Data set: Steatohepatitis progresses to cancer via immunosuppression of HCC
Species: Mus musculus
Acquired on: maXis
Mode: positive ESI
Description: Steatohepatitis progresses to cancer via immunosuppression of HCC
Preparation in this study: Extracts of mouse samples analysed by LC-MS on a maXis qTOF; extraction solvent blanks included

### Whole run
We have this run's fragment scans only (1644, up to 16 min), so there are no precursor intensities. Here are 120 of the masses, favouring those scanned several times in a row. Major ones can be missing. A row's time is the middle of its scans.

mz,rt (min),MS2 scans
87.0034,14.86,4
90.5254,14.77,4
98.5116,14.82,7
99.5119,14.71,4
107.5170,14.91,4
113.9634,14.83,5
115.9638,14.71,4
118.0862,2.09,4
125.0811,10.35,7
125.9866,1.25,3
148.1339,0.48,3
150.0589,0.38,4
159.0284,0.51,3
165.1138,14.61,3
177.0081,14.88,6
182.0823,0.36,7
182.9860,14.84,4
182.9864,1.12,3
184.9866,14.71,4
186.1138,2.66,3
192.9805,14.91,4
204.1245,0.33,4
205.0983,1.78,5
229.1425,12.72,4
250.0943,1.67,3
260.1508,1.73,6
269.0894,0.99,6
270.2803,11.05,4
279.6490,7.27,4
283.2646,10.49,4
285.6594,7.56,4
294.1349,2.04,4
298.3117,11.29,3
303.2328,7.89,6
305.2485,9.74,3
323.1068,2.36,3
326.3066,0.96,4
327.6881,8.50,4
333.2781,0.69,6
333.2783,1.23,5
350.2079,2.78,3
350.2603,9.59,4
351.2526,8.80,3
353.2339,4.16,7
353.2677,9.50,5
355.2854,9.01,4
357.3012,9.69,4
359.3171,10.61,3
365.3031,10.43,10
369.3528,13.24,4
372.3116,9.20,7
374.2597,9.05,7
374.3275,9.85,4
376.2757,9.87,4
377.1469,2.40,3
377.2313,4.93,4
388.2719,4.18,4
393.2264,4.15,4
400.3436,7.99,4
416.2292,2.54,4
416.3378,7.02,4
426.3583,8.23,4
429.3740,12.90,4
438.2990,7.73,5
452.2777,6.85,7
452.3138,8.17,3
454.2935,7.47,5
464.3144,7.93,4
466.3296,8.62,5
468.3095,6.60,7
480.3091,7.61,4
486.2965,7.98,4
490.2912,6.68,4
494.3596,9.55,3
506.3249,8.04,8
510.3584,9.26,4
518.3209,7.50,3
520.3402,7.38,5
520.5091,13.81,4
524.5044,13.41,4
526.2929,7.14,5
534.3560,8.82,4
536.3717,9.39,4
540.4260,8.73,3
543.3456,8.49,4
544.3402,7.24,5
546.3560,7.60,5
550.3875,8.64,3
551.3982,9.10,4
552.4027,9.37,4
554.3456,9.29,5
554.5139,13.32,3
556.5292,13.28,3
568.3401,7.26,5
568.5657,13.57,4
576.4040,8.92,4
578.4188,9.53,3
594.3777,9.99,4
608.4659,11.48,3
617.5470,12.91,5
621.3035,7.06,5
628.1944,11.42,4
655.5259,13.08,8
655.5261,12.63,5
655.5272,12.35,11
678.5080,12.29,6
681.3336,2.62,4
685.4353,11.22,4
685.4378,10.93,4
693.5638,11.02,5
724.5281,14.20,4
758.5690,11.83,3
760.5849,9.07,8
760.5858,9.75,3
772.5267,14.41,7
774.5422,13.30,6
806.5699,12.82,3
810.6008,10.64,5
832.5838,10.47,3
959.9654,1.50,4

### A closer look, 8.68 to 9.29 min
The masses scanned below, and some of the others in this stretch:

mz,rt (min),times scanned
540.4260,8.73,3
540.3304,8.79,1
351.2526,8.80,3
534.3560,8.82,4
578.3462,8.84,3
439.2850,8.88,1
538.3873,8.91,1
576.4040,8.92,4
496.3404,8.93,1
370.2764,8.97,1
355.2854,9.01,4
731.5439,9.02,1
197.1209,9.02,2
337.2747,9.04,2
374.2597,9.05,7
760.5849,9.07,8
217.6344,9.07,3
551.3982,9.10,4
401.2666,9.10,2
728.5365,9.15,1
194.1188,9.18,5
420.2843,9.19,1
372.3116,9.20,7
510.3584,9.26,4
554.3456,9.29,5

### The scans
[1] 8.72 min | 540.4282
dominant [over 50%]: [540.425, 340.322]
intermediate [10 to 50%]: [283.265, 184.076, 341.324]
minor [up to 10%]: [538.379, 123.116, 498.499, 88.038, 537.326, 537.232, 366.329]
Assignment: Best ion formula, uncertain: C31H58NO6+.
Peak formulas, by exact mass:
  540.425 C31H58NO6+ (precursor)
  340.322 C21H42NO2+
  283.265 C18H35O2+
  184.076 C12H10NO+
  123.116 C9H15+

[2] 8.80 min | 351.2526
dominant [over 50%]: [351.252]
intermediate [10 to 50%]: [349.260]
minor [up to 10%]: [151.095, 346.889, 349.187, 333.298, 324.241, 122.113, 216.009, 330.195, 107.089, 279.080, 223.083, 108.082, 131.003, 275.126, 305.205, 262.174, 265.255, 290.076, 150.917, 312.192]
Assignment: The ion is C19H36NaO4+. Another ion of the same compound would help confirm this.

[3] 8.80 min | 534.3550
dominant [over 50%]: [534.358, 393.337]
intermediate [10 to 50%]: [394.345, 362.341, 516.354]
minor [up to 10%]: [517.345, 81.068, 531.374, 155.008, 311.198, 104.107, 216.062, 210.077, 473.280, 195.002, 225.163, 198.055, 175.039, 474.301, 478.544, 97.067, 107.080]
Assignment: Fragments are those of a lysophosphatidylethanolamine. Mass fits LPE 22:2, C27H52NO7P, as [M+H]+.
Peak formulas, by exact mass:
  534.358 C27H53NO7P+ (precursor)
  474.301 C24H45NO6P+ (C3H8O lost)
  394.345 C21H49NO3P+
  393.337 C25H45O3+
  362.341 C24H44NO+
  311.198 C14H32O5P+
  210.077 C10H12NO4+
  198.055 C12H8NO2+
  175.039 C10H7O3+

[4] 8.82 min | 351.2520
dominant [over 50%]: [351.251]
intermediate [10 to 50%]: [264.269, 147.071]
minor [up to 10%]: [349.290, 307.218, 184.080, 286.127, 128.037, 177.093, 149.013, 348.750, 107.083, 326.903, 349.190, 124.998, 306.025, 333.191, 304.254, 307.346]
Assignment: Best ion formula, uncertain: C19H36NaO4+. Another ion of the same compound would help confirm this.

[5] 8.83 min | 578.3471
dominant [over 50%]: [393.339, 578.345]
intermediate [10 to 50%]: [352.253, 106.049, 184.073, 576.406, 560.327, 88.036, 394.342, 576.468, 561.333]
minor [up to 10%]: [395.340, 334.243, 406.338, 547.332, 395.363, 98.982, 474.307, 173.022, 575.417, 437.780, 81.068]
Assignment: Probably LPS 22:2, C28H52NO9P, as [M+H]+.
Peak formulas, by exact mass:
  578.345 C28H53NO9P+ (precursor)
  393.339 C25H45O3+
  184.073 C5H15NO4P+
  173.022 C3H10O6P+

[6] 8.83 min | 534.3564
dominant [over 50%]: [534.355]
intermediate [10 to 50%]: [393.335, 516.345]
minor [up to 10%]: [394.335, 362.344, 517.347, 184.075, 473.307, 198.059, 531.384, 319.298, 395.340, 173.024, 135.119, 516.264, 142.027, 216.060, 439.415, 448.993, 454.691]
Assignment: Best ion formula, uncertain: C27H53NO7P+.
Peak formulas, by exact mass:
  534.355 C27H53NO7P+ (precursor)
  516.345 C27H51NO6P+ (H2O lost)
  394.335 C24H44NO3+
  393.335 C25H45O3+
  362.344 C24H44NO+
  184.075 C5H15NO4P+
  142.027 C2H9NO4P+

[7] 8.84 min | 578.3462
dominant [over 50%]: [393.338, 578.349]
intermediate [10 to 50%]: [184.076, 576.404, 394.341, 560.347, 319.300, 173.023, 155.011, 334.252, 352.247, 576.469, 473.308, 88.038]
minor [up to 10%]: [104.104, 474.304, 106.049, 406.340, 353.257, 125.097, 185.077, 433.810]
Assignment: Probably LPS 22:2, C28H52NO9P, as [M+H]+.
Peak formulas, by exact mass:
  578.349 C28H53NO9P+ (precursor)
  393.338 C25H45O3+
  352.247 C20H34NO4+
  334.252 C17H37NO3P+
  319.300 C22H39O+
  184.076 C12H10NO+
  155.011 C3H8O5P+
  125.097 C8H13O+

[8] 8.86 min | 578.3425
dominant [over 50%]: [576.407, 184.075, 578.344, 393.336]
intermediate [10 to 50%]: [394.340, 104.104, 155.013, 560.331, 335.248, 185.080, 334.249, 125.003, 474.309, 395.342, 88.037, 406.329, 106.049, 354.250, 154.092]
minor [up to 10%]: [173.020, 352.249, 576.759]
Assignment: The ion is C28H53NO9P+. A better scan would help confirm this.

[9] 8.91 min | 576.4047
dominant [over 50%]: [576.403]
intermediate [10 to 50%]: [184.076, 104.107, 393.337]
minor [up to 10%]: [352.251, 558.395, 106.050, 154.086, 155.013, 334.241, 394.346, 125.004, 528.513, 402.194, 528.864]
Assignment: Probably LPC 22:2, C30H58NO7P, as [M+H]+.
Peak formulas, by exact mass:
  576.403 C30H59NO7P+ (precursor)
  558.395 C30H57NO6P+ (H2O lost)
  393.337 C25H45O3+
  352.251 C20H34NO4+
  184.076 C12H10NO+
  154.086 C8H12NO2+
  106.050 C3H8NO3+
  104.107 C5H14NO+

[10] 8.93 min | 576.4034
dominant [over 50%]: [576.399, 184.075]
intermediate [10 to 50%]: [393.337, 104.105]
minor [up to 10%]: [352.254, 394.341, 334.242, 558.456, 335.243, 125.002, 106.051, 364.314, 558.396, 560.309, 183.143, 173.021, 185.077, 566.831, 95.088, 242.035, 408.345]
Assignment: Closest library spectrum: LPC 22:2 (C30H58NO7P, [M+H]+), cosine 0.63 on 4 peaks; too weak to name it. Low-mass fragments fit 106.051 C3H8NO3+.

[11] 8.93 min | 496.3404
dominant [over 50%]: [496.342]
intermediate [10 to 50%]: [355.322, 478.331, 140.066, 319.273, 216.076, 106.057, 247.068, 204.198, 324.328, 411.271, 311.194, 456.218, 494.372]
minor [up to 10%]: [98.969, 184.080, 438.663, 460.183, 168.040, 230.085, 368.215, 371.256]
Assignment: Level 3: LPE 19:0 | C24H50NO7P | [M+H]+.
Peak formulas, by exact mass:
  496.342 C24H51NO7P+ (precursor)
  478.331 C24H49NO6P+ (H2O lost)
  371.256 C17H40O6P+
  355.322 C22H43O3+
  324.328 C21H42NO+

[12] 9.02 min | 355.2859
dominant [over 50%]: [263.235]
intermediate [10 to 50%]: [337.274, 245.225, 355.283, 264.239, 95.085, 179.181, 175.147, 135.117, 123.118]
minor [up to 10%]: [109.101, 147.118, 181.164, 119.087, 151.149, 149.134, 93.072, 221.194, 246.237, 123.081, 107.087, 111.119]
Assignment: The ion is C21H39O4+.

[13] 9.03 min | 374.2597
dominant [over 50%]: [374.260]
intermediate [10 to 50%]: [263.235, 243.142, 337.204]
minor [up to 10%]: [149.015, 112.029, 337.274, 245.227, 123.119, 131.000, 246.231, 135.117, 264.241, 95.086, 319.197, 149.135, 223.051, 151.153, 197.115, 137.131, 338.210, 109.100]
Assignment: Low-mass fragments fit 135.117 C10H15+, 95.086 C7H11+.

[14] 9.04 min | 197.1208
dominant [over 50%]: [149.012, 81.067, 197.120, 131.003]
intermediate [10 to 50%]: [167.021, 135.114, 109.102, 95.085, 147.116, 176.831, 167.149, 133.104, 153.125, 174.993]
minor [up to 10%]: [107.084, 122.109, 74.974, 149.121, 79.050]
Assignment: Losses from the precursor: CH2O2 + H2O to 133.104.

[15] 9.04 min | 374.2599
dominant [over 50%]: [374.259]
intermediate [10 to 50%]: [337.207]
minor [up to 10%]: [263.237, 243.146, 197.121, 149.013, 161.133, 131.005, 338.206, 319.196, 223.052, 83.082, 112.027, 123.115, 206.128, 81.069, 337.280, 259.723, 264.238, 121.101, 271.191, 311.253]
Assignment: Low-mass fragments fit 161.133 C12H17+, 121.101 C9H13+.

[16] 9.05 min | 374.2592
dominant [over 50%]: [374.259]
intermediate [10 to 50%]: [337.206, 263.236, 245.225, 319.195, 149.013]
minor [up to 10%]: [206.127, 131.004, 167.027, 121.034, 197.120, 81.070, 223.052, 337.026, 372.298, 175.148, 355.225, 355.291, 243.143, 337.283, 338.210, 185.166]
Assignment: Low-mass fragments fit 81.070 C6H9+.

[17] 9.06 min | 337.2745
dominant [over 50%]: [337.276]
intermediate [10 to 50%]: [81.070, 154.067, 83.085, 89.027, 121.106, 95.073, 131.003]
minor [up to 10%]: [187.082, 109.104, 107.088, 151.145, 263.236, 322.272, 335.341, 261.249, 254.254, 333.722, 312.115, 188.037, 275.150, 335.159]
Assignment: Best ion formula, uncertain: C21H37O3+.

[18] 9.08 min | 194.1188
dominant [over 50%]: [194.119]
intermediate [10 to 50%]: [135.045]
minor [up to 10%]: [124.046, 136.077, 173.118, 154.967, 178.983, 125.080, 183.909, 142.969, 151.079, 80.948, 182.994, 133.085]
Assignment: The ion is C11H16NO2+. A better scan would help confirm this.

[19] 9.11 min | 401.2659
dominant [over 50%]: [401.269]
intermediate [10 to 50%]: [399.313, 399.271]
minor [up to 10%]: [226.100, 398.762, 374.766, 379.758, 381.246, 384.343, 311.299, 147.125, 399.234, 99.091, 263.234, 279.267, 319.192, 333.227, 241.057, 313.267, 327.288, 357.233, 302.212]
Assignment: Best ion formula, uncertain: C23H38NaO4+. A better scan would help confirm this.

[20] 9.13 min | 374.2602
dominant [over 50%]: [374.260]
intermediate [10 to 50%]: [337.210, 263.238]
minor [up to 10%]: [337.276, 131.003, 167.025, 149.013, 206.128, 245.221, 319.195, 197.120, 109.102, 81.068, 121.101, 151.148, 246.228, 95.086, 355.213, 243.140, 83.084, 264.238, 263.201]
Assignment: Low-mass fragments fit 151.148 C11H19+, 121.101 C9H13+, 109.102 C8H13+, 95.086 C7H11+.

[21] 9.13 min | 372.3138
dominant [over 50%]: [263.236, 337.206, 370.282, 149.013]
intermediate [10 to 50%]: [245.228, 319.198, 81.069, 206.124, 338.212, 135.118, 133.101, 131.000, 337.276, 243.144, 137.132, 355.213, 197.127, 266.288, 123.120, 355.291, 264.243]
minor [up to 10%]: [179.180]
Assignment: Ion C21H42NO4+, likely [M+NH4]+ of C21H38O4; structure open. Some main peaks are unassigned, so the spectrum may be mixed.

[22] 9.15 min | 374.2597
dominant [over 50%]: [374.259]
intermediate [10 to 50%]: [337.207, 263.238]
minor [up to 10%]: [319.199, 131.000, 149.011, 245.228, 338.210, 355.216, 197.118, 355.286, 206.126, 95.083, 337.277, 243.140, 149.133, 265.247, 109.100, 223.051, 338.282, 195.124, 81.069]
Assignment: Low-mass fragments fit 149.133 C11H17+.

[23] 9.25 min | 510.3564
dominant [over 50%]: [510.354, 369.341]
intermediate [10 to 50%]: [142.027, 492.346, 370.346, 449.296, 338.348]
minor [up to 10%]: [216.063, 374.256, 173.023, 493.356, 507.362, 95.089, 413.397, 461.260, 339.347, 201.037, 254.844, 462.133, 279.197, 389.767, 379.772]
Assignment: [M+H]+ of LPE 20:0, C25H52NO7P (rule-based lipid annotation). Branching and the place of the chain on the backbone are not determined.
Peak formulas, by exact mass:
  510.354 C25H53NO7P+ (precursor)
  492.346 C25H51NO6P+ (H2O lost)
  279.197 C17H27O3+
  216.063 C5H15NO6P+
  142.027 C2H9NO4P+

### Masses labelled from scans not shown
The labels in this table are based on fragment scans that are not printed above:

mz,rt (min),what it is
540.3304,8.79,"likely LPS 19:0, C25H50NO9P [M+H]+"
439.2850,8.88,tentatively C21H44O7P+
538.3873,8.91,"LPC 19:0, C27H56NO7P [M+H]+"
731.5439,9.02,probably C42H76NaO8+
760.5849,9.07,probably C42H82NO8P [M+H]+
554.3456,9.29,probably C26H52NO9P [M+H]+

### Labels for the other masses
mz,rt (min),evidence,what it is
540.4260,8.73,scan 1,tentatively C31H58NO6+
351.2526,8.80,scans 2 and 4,probably C19H36NaO4+
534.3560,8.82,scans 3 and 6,"LPE 22:2, C27H52NO7P [M+H]+"
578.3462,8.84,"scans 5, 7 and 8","likely LPS 22:2, C28H52NO9P [M+H]+"
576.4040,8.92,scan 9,"likely LPC 22:2, C30H58NO7P [M+H]+"
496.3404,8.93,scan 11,"LPE 19:0, C24H50NO7P [M+H]+"
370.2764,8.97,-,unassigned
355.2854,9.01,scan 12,probably C21H39O4+
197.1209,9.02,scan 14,unassigned
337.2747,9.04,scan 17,tentatively C21H37O3+
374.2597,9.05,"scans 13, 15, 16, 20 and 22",unassigned
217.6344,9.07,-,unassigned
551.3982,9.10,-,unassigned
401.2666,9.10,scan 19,tentatively C23H38NaO4+
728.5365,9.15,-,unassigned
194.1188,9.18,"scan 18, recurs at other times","probably C11H16NO2+ (perhaps background, or a peak's tail)"
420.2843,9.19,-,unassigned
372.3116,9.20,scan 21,probably C21H38O4 [M+NH4]+ (the spectrum may be mixed)
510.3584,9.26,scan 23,"LPE 20:0, C25H52NO7P [M+H]+"